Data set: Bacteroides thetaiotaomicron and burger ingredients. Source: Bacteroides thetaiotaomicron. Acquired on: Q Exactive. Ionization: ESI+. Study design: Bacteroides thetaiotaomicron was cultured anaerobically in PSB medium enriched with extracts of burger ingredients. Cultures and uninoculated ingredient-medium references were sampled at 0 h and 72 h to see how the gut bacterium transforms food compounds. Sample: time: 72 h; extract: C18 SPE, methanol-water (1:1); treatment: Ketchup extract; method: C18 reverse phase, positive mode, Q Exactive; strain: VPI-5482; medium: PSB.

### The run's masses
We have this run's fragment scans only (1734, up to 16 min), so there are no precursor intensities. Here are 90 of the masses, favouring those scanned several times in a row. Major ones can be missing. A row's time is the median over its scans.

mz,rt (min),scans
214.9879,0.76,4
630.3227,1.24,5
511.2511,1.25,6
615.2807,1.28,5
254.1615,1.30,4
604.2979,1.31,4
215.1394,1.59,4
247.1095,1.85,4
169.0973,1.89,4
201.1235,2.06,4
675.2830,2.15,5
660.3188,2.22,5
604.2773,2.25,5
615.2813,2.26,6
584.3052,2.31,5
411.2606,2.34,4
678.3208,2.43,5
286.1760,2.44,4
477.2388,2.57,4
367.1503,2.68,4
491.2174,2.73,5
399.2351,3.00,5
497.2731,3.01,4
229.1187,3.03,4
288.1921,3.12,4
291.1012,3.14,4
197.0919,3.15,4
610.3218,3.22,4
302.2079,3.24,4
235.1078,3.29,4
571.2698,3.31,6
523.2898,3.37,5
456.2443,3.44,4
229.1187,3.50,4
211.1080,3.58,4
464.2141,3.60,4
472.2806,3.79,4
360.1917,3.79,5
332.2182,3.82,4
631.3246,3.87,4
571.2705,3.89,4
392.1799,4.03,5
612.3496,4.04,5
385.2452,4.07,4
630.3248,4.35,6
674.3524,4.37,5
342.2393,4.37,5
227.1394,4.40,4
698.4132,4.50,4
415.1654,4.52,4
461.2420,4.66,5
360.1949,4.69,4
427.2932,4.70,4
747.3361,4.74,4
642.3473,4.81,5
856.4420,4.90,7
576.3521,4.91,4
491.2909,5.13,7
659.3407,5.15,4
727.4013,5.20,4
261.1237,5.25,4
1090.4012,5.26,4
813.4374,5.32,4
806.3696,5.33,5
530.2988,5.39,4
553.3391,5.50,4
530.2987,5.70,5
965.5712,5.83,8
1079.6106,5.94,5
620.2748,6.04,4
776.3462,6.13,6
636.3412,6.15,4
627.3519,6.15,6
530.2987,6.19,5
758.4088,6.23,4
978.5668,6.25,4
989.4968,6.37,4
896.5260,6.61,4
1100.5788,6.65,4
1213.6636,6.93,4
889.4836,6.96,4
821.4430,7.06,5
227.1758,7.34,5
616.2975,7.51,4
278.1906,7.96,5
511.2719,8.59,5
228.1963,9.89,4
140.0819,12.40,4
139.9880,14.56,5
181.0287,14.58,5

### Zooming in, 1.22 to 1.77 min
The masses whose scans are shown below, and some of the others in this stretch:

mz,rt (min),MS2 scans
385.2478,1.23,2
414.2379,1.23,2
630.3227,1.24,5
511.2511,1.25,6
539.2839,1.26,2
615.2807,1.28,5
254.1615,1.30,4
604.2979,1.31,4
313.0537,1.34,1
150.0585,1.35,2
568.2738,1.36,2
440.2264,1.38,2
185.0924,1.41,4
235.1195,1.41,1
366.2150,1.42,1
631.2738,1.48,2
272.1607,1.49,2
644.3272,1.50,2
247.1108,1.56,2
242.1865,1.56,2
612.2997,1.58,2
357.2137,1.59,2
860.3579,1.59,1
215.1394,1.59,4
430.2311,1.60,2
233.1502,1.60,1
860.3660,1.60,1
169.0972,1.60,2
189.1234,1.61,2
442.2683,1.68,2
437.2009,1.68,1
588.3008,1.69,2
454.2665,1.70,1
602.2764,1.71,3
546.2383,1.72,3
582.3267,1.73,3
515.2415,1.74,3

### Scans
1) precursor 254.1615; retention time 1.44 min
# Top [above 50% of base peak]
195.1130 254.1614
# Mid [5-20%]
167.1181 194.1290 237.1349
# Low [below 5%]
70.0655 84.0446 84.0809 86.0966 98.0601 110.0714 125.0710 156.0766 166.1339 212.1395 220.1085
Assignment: Tentatively Verpacamide A, NC(N)=NCCCC1NC(=O)C2CCCN2C1=O or a related isomer (C11H19N5O2, [M+H]+).
Peak formulas, by exact mass:
  m/z 254.1614 C11H20N5O2+ precursor
  m/z 237.1349 C11H17N4O2+ (loss of NH3)
  m/z 195.1130 C10H15N2O2+ (loss of CH5N3)
  m/z 194.1290 C10H16N3O+ (loss of CH4N2O)
  m/z 167.1181 C9H15N2O+ (loss of C2H5N3O)

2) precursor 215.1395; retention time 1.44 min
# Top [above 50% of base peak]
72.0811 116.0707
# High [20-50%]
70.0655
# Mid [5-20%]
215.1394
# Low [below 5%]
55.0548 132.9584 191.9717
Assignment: Likely Valylproline, CC(C)C(N)C(=O)N1CCCC1C(=O)O or a close isomer (C10H18N2O3, [M+H]+). Class: Carboxylic acids and derivatives.
Peak formulas, by exact mass:
  m/z 215.1394 C10H19N2O3+ precursor
  m/z 116.0707 C5H10NO2+ (loss of C5H9NO)
  m/z 72.0811 C4H10N+
  m/z 70.0655 C4H8N+

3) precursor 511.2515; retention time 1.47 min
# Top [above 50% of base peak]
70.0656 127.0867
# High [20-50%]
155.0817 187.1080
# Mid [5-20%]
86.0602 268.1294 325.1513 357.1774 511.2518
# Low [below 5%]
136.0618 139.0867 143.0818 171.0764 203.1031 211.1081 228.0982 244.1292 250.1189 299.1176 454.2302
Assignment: Tentatively CC(NC(=O)C1CCCN1C(=O)CNC(=O)C1CC(O)CN1C(=O)C1CCCN1C(=O)CN)C(=O)O or a related isomer (C22H34N6O8, [M+H]+). Class: Polypeptides.
Peak formulas, by exact mass:
  m/z 511.2518 C22H35N6O8+ precursor
  m/z 357.1774 C15H25N4O6+
  m/z 325.1513 C14H21N4O5+
  m/z 268.1294 C12H18N3O4+
  m/z 187.1080 C8H15N2O3+
  m/z 171.0764 C7H11N2O3+
  m/z 155.0817 C7H11N2O2+
  m/z 127.0867 C6H11N2O+
  m/z 86.0602 C4H8NO+
  m/z 70.0656 C4H8N+

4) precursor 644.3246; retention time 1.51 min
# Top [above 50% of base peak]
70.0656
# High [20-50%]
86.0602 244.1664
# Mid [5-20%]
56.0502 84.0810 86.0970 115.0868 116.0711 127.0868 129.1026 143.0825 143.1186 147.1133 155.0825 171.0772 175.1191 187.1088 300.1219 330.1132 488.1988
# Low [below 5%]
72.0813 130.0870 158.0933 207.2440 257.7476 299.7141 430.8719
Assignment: Small ions: 147.1133 C6H15N2O2+, 143.1186 C7H15N2O+, 129.1026 C6H13N2O+, 127.0868 C6H11N2O+, 116.0711 C5H10NO2+, 115.0868 C5H11N2O+, 86.0970 C5H12N+, 86.0602 C4H8NO+, 84.0810 C5H10N+, 70.0656 C4H8N+, 56.0502 C3H6N+. Formula: undetermined. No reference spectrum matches.

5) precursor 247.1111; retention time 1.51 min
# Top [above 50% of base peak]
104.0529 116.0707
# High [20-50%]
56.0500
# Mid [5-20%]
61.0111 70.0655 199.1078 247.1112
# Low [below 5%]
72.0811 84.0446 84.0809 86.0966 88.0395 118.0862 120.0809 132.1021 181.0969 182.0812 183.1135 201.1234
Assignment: Likely Methionylproline, CSCCC(N)C(=O)N1CCCC1C(=O)O or a close isomer (C10H18N2O3S, [M+H]+). Class: Carboxylic acids and derivatives.
Peak formulas, by exact mass:
  m/z 247.1112 C10H19N2O3S+ precursor
  m/z 199.1078 C9H15N2O3+ (loss of CH4S)
  m/z 116.0707 C5H10NO2+
  m/z 104.0529 C4H10NS+
  m/z 86.0966 C5H12N+
  m/z 70.0655 C4H8N+
  m/z 61.0111 C2H5S+
  m/z 56.0500 C3H6N+

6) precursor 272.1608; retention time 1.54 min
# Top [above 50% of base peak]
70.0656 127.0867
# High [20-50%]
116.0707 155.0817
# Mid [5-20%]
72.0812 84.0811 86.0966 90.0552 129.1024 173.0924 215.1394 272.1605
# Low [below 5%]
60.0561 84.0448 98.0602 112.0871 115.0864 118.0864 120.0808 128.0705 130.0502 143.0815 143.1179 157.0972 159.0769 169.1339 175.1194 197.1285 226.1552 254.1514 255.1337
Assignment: Tentatively Gly-Pro-Val, CC(C)C(NC(=O)C1CCCN1C(=O)CN)C(=O)O or a related isomer (C12H21N3O4, [M+H]+). Class: Polypeptides.
Peak formulas, by exact mass:
  m/z 272.1605 C12H22N3O4+ precursor
  m/z 215.1394 C10H19N2O3+ (loss of C2H3NO)
  m/z 173.0924 C7H13N2O3+ (loss of C5H9NO)
  m/z 169.1339 C9H17N2O+
  m/z 155.0817 C7H11N2O2+
  m/z 129.1024 C6H13N2O+
  m/z 127.0867 C6H11N2O+
  m/z 116.0707 C5H10NO2+
  m/z 90.0552 C3H8NO2+
  m/z 86.0966 C5H12N+
  m/z 84.0811 C5H10N+
  m/z 72.0812 C4H10N+
  m/z 70.0656 C4H8N+

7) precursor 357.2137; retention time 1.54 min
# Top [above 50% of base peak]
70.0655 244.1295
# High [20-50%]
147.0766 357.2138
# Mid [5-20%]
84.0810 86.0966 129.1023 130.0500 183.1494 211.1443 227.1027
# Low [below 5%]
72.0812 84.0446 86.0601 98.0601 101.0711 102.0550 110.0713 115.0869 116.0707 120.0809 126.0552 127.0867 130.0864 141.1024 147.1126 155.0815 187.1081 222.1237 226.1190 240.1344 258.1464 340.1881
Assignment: Ion C16H29N4O5+, likely [M+H]+ of C16H28N4O5; structure open.
Candidates for C16H28N4O5 [M+H]+, with the chance of each:
  24% Leu-Pro-Gln, CC(C)CC(N)C(=O)N1CCCC1C(=O)NC(CCC(N)=O)C(=O)O
  15% Ile-Pro-Gln, CCC(C)C(N)C(=O)N1CCCC1C(=O)NC(CCC(N)=O)C(=O)O
  61% other
Peak formulas, by exact mass:
  m/z 357.2138 C16H29N4O5+ precursor
  m/z 244.1295 C10H18N3O4+
  m/z 227.1027 C10H15N2O4+
  m/z 211.1443 C11H19N2O2+
  m/z 183.1494 C10H19N2O+
  m/z 147.0766 C5H11N2O3+
  m/z 130.0500 C5H8NO3+
  m/z 129.1023 C6H13N2O+
  m/z 86.0966 C5H12N+
  m/z 84.0810 C5H10N+
  m/z 84.0446 C4H6NO+
  m/z 70.0655 C4H8N+

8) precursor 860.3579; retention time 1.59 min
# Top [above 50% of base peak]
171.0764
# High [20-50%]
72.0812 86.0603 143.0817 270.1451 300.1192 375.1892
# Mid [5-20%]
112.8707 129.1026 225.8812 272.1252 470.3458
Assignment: Small ions: 171.0764 C7H11N2O3+, 143.0817 C6H11N2O2+, 129.1026 C6H13N2O+, 86.0603 C4H8NO+, 72.0812 C4H10N+. Formula: undetermined. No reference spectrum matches.

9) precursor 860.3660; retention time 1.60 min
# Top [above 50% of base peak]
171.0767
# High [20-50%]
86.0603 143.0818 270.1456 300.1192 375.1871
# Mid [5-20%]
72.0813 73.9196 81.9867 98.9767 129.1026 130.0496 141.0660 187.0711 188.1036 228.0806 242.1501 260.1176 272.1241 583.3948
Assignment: Small ions: 171.0767 C7H11N2O3+, 143.0818 C6H11N2O2+, 141.0660 C6H9N2O2+, 130.0496 C5H8NO3+, 129.1026 C6H13N2O+, 86.0603 C4H8NO+, 72.0813 C4H10N+. Formula: undetermined. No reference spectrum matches.

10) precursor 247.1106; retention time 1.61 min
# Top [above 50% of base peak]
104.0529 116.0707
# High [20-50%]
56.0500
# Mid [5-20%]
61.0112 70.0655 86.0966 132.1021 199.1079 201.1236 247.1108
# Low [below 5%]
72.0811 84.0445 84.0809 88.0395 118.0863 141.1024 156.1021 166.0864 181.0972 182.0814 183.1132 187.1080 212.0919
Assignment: Likely Methionylproline, CSCCC(N)C(=O)N1CCCC1C(=O)O or a close isomer (C10H18N2O3S, [M+H]+). Class: Carboxylic acids and derivatives.
Peak formulas, by exact mass:
  m/z 247.1108 C10H19N2O3S+ precursor
  m/z 201.1236 C9H17N2O3+ (loss of CH2S)
  m/z 199.1079 C9H15N2O3+ (loss of CH4S)
  m/z 132.1021 C6H14NO2+
  m/z 116.0707 C5H10NO2+
  m/z 104.0529 C4H10NS+
  m/z 86.0966 C5H12N+
  m/z 70.0655 C4H8N+
  m/z 61.0112 C2H5S+
  m/z 56.0500 C3H6N+

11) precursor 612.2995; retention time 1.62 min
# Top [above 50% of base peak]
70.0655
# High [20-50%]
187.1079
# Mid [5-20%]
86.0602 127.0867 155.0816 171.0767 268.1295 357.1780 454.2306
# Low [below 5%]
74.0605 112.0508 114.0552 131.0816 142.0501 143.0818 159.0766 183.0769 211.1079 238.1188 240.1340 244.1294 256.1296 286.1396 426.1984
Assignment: Ion C26H42N7O10+, likely [M+H]+ of C26H41N7O10; structure open. Class: Polypeptides.
Peak formulas, by exact mass:
  m/z 454.2306 C20H32N5O7+
  m/z 357.1780 C15H25N4O6+
  m/z 268.1295 C12H18N3O4+
  m/z 187.1079 C8H15N2O3+
  m/z 171.0767 C7H11N2O3+
  m/z 155.0816 C7H11N2O2+
  m/z 127.0867 C6H11N2O+
  m/z 86.0602 C4H8NO+
  m/z 70.0655 C4H8N+

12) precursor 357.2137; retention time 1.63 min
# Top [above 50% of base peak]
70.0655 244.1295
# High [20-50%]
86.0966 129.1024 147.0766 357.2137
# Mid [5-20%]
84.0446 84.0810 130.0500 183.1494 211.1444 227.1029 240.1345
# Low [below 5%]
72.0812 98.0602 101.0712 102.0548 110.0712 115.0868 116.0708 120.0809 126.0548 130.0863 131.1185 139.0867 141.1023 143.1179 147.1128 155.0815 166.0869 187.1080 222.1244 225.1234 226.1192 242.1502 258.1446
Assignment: Ion C16H29N4O5+, likely [M+H]+ of C16H28N4O5; structure open.
Candidates for C16H28N4O5 [M+H]+, with the chance of each:
  15% Leu-Pro-Gln, CC(C)CC(N)C(=O)N1CCCC1C(=O)NC(CCC(N)=O)C(=O)O
  12% Ile-Pro-Gln, CCC(C)C(N)C(=O)N1CCCC1C(=O)NC(CCC(N)=O)C(=O)O
  73% other
Peak formulas, by exact mass:
  m/z 357.2137 C16H29N4O5+ precursor
  m/z 244.1295 C10H18N3O4+
  m/z 242.1502 C11H20N3O3+
  m/z 240.1345 C11H18N3O3+
  m/z 227.1029 C10H15N2O4+
  m/z 211.1444 C11H19N2O2+
  m/z 183.1494 C10H19N2O+
  m/z 147.0766 C5H11N2O3+
  m/z 130.0500 C5H8NO3+
  m/z 129.1024 C6H13N2O+
  m/z 86.0966 C5H12N+
  m/z 84.0810 C5H10N+
  m/z 84.0446 C4H6NO+
  m/z 70.0655 C4H8N+

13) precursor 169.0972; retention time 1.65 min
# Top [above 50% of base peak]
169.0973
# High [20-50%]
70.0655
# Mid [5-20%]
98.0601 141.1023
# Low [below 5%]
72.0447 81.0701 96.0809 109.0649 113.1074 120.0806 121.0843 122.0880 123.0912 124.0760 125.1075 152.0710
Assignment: Likely Cyclo(-Ala-Pro), CC1N=C(O)C2CCCN2C1=O (C8H12N2O2, [M+H]+).
Candidates for C8H12N2O2 [M+H]+, with the chance of each:
  71% Cyclo(-Ala-Pro), CC1N=C(O)C2CCCN2C1=O
  29% other
Peak formulas, by exact mass:
  m/z 169.0973 C8H13N2O2+ precursor
  m/z 141.1023 C7H13N2O+ (loss of CO)
  m/z 98.0601 C5H8NO+ (loss of C3H5NO)
  m/z 72.0447 C3H6NO+ (loss of C5H7NO)
  m/z 70.0655 C4H8N+ pyrrolinium (proline/pyrrolidine immonium)

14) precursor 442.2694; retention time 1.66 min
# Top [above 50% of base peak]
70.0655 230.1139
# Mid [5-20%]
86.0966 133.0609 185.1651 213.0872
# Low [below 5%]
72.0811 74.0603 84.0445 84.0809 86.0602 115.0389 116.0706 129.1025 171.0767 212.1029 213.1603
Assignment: Small ions: 86.0966 C5H12N+, 70.0655 C4H8N+. Ranked ion formulas (unconfirmed): C25H36N3O4+ 0.16. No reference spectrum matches.

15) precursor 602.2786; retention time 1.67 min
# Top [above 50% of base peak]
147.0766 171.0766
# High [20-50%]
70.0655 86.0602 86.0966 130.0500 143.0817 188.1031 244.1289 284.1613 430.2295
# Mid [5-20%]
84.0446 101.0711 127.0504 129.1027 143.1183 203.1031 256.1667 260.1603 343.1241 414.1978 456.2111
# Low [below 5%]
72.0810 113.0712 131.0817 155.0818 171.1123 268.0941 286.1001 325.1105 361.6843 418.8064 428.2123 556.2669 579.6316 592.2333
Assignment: Small ions: 171.0766 C7H11N2O3+, 147.0766 C5H11N2O3+, 143.1183 C7H15N2O+, 143.0817 C6H11N2O2+, 130.0500 C5H8NO3+, 129.1027 C6H13N2O+, 127.0504 C5H7N2O2+, 101.0711 C4H9N2O+, 86.0966 C5H12N+, 86.0602 C4H8NO+, 84.0446 C4H6NO+, 70.0655 C4H8N+. Formula: undetermined. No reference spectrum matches.

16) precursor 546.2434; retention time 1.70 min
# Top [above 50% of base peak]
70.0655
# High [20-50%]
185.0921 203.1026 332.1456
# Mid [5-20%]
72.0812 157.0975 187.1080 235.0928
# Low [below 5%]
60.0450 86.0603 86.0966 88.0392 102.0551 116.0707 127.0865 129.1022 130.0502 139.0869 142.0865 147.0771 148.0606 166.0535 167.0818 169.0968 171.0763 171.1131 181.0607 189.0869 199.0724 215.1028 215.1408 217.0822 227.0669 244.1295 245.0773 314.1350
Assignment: Best ion formula, uncertain: C22H36N5O11+. The call may need more than this one scan.
Candidates for C22H35N5O11 [M+H]+, with the chance of each:
  12% CC(C)C(NC(=O)C(N)CC(=O)O)C(=O)N1CCCC1C(=O)NC(CO)C(=O)NC(CCC(=O)O)C(=O)O (in silico)
  88% other
Peak formulas, by exact mass:
  m/z 332.1456 C13H22N3O7+
  m/z 235.0928 C8H15N2O6+
  m/z 203.1026 C8H15N2O4+
  m/z 187.1080 C8H15N2O3+
  m/z 185.0921 C8H13N2O3+
  m/z 157.0975 C7H13N2O2+
  m/z 148.0606 C5H10NO4+
  m/z 72.0812 C4H10N+
  m/z 70.0655 C4H8N+

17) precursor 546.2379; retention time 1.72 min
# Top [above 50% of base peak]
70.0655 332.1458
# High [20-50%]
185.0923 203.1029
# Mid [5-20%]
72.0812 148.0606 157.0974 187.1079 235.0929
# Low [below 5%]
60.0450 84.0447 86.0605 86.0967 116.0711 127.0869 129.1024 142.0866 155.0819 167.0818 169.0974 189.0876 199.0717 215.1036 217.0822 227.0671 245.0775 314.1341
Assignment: Small ions: 157.0974 C7H13N2O2+, 72.0812 C4H10N+, 70.0655 C4H8N+. Formula: undetermined. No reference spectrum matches.

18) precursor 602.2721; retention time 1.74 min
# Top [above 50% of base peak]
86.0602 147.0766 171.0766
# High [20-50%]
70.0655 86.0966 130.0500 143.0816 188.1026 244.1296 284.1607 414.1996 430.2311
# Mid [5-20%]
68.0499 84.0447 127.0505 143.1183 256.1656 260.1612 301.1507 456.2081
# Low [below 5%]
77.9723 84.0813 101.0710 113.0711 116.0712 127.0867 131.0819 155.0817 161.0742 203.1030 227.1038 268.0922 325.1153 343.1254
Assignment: Small ions: 171.0766 C7H11N2O3+, 147.0766 C5H11N2O3+, 143.1183 C7H15N2O+, 143.0816 C6H11N2O2+, 130.0500 C5H8NO3+, 127.0505 C5H7N2O2+, 86.0966 C5H12N+, 86.0602 C4H8NO+, 84.0447 C4H6NO+, 70.0655 C4H8N+, 68.0499 C4H6N+. Formula: undetermined. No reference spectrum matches.

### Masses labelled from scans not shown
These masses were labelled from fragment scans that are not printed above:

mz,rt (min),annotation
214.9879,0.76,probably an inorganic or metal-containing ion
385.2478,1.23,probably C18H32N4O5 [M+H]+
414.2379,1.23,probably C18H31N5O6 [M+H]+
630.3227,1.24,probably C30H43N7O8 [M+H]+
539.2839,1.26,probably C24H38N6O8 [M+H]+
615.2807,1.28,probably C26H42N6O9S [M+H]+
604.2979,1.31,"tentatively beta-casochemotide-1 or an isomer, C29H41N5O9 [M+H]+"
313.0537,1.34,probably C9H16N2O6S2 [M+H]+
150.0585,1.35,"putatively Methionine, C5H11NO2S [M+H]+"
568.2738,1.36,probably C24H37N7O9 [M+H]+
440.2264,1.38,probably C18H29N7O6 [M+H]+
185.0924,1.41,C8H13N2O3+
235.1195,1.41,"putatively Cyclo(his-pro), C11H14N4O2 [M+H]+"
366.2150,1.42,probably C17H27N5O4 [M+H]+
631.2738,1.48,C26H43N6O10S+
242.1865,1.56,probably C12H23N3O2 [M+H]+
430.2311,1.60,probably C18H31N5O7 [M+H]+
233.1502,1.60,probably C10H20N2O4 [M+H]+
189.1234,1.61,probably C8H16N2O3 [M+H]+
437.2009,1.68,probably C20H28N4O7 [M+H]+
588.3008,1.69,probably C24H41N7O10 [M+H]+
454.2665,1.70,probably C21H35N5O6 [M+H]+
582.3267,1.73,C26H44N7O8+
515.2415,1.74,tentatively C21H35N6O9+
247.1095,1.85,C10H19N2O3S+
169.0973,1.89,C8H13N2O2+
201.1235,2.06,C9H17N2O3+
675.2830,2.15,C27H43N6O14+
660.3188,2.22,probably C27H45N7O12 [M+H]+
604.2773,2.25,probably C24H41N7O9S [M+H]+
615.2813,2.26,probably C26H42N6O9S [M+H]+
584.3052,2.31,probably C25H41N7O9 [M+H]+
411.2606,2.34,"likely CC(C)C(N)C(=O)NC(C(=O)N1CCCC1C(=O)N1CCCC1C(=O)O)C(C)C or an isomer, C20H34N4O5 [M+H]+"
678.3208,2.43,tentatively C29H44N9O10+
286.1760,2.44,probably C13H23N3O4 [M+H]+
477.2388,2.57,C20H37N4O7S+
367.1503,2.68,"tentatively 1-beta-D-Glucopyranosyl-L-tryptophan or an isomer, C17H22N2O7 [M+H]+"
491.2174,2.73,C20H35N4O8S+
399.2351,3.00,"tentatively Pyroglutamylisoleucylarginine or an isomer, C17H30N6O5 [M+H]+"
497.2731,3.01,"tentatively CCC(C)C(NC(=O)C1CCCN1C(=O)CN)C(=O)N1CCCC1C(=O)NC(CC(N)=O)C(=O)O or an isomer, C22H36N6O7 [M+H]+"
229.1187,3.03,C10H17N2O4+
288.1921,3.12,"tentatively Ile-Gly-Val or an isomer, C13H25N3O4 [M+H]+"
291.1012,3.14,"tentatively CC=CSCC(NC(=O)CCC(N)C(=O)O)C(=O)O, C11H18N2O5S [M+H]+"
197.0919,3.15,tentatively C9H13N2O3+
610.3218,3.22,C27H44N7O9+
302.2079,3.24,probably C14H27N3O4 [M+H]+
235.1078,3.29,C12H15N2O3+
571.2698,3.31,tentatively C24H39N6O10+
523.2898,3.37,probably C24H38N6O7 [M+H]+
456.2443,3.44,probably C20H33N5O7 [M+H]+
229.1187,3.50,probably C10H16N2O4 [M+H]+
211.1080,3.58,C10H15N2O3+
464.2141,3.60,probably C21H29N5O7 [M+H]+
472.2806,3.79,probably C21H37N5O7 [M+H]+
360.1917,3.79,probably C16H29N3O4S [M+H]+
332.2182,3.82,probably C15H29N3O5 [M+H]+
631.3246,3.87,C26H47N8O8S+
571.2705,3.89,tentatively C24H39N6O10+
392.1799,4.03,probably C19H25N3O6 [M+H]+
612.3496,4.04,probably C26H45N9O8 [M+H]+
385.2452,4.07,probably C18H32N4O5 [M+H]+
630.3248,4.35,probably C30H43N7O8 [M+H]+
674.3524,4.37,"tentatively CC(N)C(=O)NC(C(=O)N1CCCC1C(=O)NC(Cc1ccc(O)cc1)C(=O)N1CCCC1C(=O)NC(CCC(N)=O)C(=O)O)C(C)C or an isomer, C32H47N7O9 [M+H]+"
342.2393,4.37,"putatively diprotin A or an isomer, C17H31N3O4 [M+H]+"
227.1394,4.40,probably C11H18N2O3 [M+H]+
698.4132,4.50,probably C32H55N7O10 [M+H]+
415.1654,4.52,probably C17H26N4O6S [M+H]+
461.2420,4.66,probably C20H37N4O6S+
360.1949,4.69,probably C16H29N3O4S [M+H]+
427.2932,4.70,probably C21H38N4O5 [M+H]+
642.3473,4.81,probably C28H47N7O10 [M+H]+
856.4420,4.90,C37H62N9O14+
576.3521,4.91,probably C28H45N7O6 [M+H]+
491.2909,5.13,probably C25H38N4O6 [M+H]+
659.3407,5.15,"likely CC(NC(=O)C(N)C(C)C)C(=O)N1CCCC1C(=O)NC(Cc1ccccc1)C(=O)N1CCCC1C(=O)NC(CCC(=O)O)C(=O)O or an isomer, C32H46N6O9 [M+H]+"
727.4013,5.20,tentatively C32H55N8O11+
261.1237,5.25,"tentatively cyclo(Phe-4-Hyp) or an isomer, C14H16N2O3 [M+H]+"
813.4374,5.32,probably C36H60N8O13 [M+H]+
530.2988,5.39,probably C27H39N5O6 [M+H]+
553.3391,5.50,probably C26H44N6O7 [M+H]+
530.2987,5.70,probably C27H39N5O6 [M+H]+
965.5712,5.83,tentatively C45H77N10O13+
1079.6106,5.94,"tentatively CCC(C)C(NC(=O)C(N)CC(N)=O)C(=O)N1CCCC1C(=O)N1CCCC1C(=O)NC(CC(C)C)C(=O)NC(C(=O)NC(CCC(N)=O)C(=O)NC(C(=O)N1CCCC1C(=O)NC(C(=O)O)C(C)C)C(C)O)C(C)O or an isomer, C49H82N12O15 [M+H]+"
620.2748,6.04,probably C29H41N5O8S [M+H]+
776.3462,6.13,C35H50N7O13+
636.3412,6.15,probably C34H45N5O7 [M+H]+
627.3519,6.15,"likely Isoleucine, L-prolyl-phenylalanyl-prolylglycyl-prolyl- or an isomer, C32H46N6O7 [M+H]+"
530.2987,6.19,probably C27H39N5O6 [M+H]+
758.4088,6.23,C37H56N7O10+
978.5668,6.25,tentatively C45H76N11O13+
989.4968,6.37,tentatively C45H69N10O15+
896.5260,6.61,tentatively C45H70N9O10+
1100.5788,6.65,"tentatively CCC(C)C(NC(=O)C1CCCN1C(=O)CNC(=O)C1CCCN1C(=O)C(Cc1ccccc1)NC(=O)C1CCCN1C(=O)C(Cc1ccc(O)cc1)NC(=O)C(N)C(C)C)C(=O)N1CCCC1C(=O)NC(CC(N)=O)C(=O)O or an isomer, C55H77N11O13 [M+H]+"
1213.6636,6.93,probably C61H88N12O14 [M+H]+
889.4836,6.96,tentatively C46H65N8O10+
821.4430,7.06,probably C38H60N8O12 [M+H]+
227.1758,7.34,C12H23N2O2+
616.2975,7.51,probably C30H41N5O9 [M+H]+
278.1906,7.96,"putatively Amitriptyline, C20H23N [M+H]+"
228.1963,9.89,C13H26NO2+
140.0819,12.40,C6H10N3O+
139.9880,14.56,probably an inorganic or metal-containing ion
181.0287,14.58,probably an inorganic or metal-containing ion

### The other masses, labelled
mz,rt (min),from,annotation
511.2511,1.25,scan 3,"tentatively CC(NC(=O)C1CCCN1C(=O)CNC(=O)C1CC(O)CN1C(=O)C1CCCN1C(=O)CN)C(=O)O or an isomer, C22H34N6O8 [M+H]+"
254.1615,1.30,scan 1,"tentatively Verpacamide A or an isomer, C11H19N5O2 [M+H]+"
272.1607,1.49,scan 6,"tentatively Gly-Pro-Val or an isomer, C12H21N3O4 [M+H]+"
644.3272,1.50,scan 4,unknown
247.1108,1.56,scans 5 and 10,"likely Methionylproline or an isomer, C10H18N2O3S [M+H]+"
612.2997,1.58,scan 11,probably C26H41N7O10 [M+H]+
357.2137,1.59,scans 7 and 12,probably C16H28N4O5 [M+H]+
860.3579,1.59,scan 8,unknown
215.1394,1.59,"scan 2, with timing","likely Valylproline or an isomer, C10H18N2O3 [M+H]+, though it may just be [M+H-H2O]+ of the molecule that gives 233.1502 (C10H20N2O4)"
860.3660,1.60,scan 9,unknown
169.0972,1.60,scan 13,"likely Cyclo(-Ala-Pro), C8H12N2O2 [M+H]+"
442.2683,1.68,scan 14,unknown
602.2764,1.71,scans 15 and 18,unknown
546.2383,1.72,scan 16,tentatively C22H36N5O11+
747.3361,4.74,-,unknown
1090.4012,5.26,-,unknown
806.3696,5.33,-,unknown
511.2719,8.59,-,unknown